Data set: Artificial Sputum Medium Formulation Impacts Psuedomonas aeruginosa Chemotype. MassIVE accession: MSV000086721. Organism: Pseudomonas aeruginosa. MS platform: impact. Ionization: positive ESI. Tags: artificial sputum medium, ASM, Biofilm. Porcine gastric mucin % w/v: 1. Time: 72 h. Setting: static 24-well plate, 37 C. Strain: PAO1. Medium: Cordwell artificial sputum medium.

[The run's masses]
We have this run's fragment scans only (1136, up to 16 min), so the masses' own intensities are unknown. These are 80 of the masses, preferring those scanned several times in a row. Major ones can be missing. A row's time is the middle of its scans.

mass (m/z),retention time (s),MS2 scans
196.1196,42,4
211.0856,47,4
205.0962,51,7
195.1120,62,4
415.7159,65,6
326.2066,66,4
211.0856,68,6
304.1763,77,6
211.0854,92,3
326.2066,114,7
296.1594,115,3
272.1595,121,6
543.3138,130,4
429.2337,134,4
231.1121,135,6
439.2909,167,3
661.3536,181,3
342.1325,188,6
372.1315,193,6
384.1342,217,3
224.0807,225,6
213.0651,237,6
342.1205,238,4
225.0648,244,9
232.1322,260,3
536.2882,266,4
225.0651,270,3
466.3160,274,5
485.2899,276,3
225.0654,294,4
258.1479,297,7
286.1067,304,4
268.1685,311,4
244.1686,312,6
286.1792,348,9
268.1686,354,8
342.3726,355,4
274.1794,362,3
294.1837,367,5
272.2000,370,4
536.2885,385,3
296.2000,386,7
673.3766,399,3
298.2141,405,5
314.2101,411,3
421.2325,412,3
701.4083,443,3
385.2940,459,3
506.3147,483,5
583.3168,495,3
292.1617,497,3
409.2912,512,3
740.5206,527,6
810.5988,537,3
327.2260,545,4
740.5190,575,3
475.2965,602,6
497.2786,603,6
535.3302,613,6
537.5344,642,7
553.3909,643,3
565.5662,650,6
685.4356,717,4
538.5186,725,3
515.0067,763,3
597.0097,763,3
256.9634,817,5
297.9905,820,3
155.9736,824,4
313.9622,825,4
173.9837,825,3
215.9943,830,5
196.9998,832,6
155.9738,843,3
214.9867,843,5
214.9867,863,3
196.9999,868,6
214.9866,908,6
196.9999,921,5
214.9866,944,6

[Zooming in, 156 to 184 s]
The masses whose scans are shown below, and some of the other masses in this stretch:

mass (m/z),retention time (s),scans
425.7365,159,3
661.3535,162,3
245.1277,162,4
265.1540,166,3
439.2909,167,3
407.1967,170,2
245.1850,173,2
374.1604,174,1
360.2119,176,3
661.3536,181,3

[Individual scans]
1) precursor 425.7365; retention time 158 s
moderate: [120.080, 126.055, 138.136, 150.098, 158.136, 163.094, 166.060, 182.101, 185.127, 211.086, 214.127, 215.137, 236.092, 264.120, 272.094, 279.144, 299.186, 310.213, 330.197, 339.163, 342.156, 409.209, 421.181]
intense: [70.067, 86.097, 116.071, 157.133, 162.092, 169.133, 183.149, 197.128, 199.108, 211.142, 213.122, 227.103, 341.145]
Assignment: Fragments with one fitting formula: 120.080 C8H10N+, 116.071 C5H10NO2+, 86.097 C5H12N+. Commonly read as 120.080 (phenylalanine immonium), 86.097 (leucine or isoleucine immonium), though other structures fit. Formula: undetermined. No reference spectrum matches.

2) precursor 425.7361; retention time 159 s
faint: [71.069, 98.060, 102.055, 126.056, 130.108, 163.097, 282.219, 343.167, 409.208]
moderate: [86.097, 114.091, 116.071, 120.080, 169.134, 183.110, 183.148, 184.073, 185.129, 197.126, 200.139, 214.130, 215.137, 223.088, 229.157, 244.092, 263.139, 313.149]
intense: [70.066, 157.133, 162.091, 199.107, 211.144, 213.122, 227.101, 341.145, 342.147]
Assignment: Fragments with one fitting formula: 116.071 C5H10NO2+, 102.055 C4H8NO2+, 86.097 C5H12N+, 70.066 C4H8N+. Commonly read as 70.066 (proline immonium), though other structures fit. Formula: undetermined. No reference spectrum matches.

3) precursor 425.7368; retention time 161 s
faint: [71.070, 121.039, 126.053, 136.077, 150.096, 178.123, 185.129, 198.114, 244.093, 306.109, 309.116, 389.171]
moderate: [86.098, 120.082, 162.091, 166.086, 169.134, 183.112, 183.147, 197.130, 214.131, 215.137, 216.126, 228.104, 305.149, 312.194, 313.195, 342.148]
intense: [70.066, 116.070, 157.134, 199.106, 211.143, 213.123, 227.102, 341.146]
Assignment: Fragments with one fitting formula: 169.134 C9H17N2O+, 157.134 C8H17N2O+, 120.082 C8H10N+, 116.070 C5H10NO2+, 70.066 C4H8N+. Commonly read as 70.066 (proline immonium), though other structures fit. Formula: undetermined. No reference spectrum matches.

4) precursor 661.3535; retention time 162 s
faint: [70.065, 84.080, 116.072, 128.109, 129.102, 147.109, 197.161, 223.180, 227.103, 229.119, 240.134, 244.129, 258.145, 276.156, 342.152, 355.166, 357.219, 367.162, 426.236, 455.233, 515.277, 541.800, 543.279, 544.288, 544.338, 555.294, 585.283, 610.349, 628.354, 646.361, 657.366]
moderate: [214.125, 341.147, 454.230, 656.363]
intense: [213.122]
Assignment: Fragments with one fitting formula: 116.072 C5H10NO2+, 70.065 C4H8N+. Formula: undetermined. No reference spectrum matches.

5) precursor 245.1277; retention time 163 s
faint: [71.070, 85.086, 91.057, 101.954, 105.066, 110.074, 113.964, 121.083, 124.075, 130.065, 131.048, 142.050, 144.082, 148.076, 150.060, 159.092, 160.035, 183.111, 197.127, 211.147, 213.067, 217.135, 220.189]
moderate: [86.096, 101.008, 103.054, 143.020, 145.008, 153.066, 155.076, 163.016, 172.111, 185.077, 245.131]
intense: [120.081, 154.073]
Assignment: Likely formula C14H16N2O2 ([M+H]+, ion C14H17N2O2+).
Peaks: m/z 172.111 C12H14N+ (loss of C2H3NO2); m/z 159.092 C10H11N2+ (loss of C4H6O2); m/z 153.066 C7H9N2O2+ (loss of C7H8); m/z 148.076 C9H10NO+ (loss of C5H7NO); m/z 131.048 C9H7O+; m/z 130.065 C9H8N+; m/z 124.075 C7H10NO+; m/z 120.081 C8H10N+; m/z 105.066 C3H9N2O2+; m/z 103.054 C8H7+; m/z 86.096 C5H12N+
Possible structures for C14H16N2O2 [M+H]+ (probability): cyclo(L-Phe-D-Pro), O=C1NC(Cc2ccccc2)C(=O)N2CCCC12 0.22; other 0.78

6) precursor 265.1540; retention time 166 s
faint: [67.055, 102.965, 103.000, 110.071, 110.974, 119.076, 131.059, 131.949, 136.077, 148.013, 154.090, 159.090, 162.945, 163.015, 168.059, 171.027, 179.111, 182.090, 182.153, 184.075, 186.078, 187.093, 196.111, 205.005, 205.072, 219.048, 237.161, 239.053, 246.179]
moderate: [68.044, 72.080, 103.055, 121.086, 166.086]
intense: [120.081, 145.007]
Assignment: Likely formula C14H20N2O3 ([M+H]+, ion C14H21N2O3+).
Peaks: m/z 237.161 C13H21N2O2+ (loss of CO); m/z 184.075 C12H10NO+; m/z 182.153 C11H20NO+ (loss of C3HNO2); m/z 166.086 C9H12NO2+ (loss of C5H9NO); m/z 159.090 C10H11N2+; m/z 136.077 C8H10NO+; m/z 120.081 C8H10N+; m/z 103.055 C8H7+; m/z 72.080 C4H10N+; m/z 67.055 C5H7+

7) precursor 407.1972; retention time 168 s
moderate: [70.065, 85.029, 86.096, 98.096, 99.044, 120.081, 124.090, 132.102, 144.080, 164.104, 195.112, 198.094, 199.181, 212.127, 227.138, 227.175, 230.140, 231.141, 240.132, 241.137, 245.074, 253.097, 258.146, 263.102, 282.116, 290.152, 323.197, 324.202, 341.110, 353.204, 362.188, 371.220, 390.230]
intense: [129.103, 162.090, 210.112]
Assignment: Neutral losses: HCl to 371.220. Fragments with one fitting formula: 144.080 C10H10N+, 132.102 C6H14NO2+, 129.103 C6H13N2O+, 120.081 C8H10N+, 98.096 C6H12N+, 86.096 C5H12N+, 85.029 C4H5O2+, 70.065 C4H8N+. Commonly read as 120.081 (phenylalanine immonium), 86.096 (leucine or isoleucine immonium), 70.065 (proline immonium), though other structures fit. Candidate ion formulas, none certain: C21H31N2O4S+ 0.14. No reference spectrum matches.

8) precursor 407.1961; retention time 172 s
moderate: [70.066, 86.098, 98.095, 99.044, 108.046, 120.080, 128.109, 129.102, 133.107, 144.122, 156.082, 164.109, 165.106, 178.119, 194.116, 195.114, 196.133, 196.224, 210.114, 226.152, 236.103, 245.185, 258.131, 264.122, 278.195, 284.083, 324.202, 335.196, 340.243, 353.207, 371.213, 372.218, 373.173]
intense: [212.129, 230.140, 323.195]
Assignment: Fragments with one fitting formula: 98.095 C6H12N+, 70.066 C4H8N+. Formula: undetermined. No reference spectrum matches.

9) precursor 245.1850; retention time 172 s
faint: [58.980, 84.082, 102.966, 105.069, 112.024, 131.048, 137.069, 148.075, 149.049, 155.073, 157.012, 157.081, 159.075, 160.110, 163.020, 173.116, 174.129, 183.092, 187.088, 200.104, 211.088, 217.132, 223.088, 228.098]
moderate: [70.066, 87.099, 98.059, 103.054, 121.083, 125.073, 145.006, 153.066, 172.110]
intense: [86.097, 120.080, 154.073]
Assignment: Likely formula C12H24N2O3 ([M+H]+, ion C12H25N2O3+). Likely class: Carboxylic acids and derivatives.
Peaks: m/z 174.129 C12H16N+; m/z 173.116 C9H17O3+ (loss of C3H8N2); m/z 131.048 C9H7O+; m/z 120.080 C8H10N+; m/z 105.069 C8H9+; m/z 103.054 C8H7+; m/z 98.059 C5H8NO+; m/z 86.097 C5H12N+
Possible structures for C12H24N2O3 [M+H]+ (probability): Leucylleucine, CC(C)CC(N)C(=O)NC(CC(C)C)C(=O)O 0.07; H-Ile-Leu-OH, CCC(C)C(N)C(=O)NC(CC(C)C)C(=O)O 0.05; H-Leu-Ile-OH, CCC(C)C(NC(=O)C(N)CC(C)C)C(=O)O 0.04; Isoleucylisoleucine, CCC(C)C(N)C(=O)NC(C(=O)O)C(C)CC 0.04; other 0.80

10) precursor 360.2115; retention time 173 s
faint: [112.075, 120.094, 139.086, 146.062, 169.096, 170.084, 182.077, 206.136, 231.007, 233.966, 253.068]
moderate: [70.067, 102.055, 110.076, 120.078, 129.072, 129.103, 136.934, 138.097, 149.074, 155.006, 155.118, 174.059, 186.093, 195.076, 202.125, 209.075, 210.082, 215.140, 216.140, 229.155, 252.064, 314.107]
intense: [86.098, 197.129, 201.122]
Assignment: Likely formula C16H29N3O6 ([M+H]+, ion C16H30N3O6+). A better scan would help confirm this.
Peaks: m/z 229.155 C11H21N2O3+; m/z 215.140 C10H19N2O3+; m/z 209.075 C6H13N2O6+; m/z 201.122 C9H17N2O3+; m/z 197.129 C10H17N2O2+; m/z 195.076 C9H11N2O3+; m/z 182.077 C4H12N3O5+; m/z 169.096 C8H13N2O2+; m/z 155.118 C8H15N2O+; m/z 139.086 C7H11N2O+; m/z 129.103 C6H13N2O+; m/z 112.075 C6H10NO+; m/z 102.055 C4H8NO2+
Possible structures for C16H29N3O6 [M+H]+ (probability): Asp-Ile-Ile, CCC(C)C(NC(=O)C(NC(=O)C(N)CC(=O)O)C(C)CC)C(=O)O 0.10; Asp-Leu-Ile, CCC(C)C(NC(=O)C(CC(C)C)NC(=O)C(N)CC(=O)O)C(=O)O 0.07; Asp-Leu-Leu, CC(C)CC(NC(=O)C(CC(C)C)NC(=O)C(N)CC(=O)O)C(=O)O 0.07; Asp-Ile-Leu, CCC(C)C(NC(=O)C(N)CC(=O)O)C(=O)NC(CC(C)C)C(=O)O 0.07; other 0.69

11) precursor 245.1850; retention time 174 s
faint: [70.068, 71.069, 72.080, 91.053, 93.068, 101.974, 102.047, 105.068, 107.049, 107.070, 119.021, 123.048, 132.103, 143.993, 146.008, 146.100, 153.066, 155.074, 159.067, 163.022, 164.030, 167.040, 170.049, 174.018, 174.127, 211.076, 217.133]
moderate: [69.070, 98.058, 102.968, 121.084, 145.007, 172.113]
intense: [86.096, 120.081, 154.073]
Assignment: Likely formula C12H24N2O3 ([M+H]+, ion C12H25N2O3+).
Peaks: m/z 174.127 C12H16N+; m/z 132.103 C6H14NO2+; m/z 120.081 C8H10N+; m/z 91.053 C7H7+; m/z 86.096 C5H12N+; m/z 69.070 C5H9+
Possible structures for C12H24N2O3 [M+H]+ (probability): Leucylleucine, CC(C)CC(N)C(=O)NC(CC(C)C)C(=O)O 0.07; H-Ile-Leu-OH, CCC(C)C(N)C(=O)NC(CC(C)C)C(=O)O 0.05; H-Leu-Ile-OH, CCC(C)C(NC(=O)C(N)CC(C)C)C(=O)O 0.04; Isoleucylisoleucine, CCC(C)C(N)C(=O)NC(C(=O)O)C(C)CC 0.04; other 0.80

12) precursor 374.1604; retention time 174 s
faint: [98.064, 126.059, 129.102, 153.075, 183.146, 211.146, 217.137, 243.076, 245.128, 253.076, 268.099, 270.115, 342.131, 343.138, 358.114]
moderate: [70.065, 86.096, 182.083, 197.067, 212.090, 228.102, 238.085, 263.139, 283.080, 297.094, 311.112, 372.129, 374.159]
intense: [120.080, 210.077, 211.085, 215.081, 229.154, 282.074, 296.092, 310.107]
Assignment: Composition C20H24NO6+; not identified further. A better scan would help confirm this.
Peaks: m/z 374.159 C20H24NO6+ (precursor); m/z 342.131 C19H20NO5+ (loss of CH4O); m/z 310.107 C18H16NO4+; m/z 296.092 C17H14NO4+; m/z 238.085 C15H12NO2+; m/z 228.102 C14H14NO2+; m/z 211.146 C16H19+; m/z 210.077 C10H12NO4+; m/z 153.075 C5H13O5+; m/z 120.080 C8H10N+; m/z 86.096 C5H12N+; m/z 70.065 C4H8N+
Possible structures for C20H23NO6 [M+H]+ (probability): COCOc1c(OC)ccc2[nH]c(-c3cc(OC)c(OC)c(OC)c3)cc12 0.12; COCOc1c(OC)ccc2cc(-c3cc(OC)c(OC)c(OC)c3)[nH]c12 0.08; COC(=O)C1=C(C)N(C)C(C)=C(C(=O)OC)C1c1ccc(C(=O)OC)cc1 0.06; other 0.74

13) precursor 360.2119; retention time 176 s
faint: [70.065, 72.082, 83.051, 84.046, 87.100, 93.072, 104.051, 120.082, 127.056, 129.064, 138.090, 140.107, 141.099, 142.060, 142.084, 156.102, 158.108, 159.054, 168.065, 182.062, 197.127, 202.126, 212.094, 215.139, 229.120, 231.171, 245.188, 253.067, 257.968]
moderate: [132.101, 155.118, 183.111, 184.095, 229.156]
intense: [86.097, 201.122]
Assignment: Tentatively Asp-Leu-Ile, CCC(C)C(NC(=O)C(CC(C)C)NC(=O)C(N)CC(=O)O)C(=O)O or a related isomer (C16H29N3O6, [M+H]+).
Peaks: m/z 215.139 C10H19N2O3+; m/z 201.122 C9H17N2O3+; m/z 197.127 C10H17N2O2+; m/z 184.095 C9H14NO3+; m/z 159.054 C9H7N2O+; m/z 155.118 C8H15N2O+; m/z 132.101 C6H14NO2+; m/z 86.097 C5H12N+; m/z 84.046 C4H6NO+; m/z 72.082 C4H10N+; m/z 70.065 C4H8N+

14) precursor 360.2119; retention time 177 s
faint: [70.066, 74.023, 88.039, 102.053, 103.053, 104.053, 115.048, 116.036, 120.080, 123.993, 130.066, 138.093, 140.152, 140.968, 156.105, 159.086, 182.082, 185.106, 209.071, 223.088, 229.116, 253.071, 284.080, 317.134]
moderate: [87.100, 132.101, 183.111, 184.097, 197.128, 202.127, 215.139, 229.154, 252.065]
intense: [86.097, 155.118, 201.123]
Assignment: Tentatively Asp-Leu-Ile, CCC(C)C(NC(=O)C(CC(C)C)NC(=O)C(N)CC(=O)O)C(=O)O or a related isomer (C16H29N3O6, [M+H]+).
Peaks: m/z 229.154 C11H21N2O3+; m/z 229.116 C10H17N2O4+; m/z 215.139 C10H19N2O3+; m/z 201.123 C9H17N2O3+; m/z 197.128 C10H17N2O2+; m/z 184.097 C9H14NO3+; m/z 183.111 C9H15N2O2+; m/z 155.118 C8H15N2O+; m/z 132.101 C6H14NO2+; m/z 120.080 C8H10N+; m/z 103.053 C8H7+; m/z 88.039 C3H6NO2+; m/z 86.097 C5H12N+; m/z 70.066 C4H8N+

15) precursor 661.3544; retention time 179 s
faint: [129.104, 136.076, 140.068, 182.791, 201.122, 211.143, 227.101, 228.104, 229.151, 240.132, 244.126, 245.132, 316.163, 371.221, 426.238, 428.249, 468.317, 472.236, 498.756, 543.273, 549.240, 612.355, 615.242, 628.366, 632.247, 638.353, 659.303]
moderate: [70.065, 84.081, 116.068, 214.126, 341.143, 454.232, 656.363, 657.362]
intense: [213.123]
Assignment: Fragments with one fitting formula: 84.081 C5H10N+, 70.065 C4H8N+. Formula: undetermined. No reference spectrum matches.

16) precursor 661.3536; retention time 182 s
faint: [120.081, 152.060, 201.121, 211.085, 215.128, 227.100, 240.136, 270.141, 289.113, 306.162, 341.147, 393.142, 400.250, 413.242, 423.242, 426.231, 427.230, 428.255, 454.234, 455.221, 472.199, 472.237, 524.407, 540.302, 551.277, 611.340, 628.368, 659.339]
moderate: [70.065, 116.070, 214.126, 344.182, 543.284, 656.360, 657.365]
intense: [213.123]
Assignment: Fragments with one fitting formula: 116.070 C5H10NO2+, 70.065 C4H8N+. Formula: undetermined. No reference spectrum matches.

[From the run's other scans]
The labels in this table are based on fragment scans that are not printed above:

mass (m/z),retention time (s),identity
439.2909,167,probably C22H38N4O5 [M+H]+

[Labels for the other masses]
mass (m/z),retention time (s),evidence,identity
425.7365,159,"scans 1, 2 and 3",unlabelled
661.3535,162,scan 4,unlabelled
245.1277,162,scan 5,probably C14H16N2O2 [M+H]+
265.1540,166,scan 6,probably C14H20N2O3 [M+H]+
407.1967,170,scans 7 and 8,unlabelled
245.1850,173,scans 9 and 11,probably C12H24N2O3 [M+H]+
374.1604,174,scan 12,probably C20H24NO6+
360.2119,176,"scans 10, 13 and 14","tentatively Asp-Leu-Ile or an isomer, C16H29N3O6 [M+H]+"
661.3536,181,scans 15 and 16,unlabelled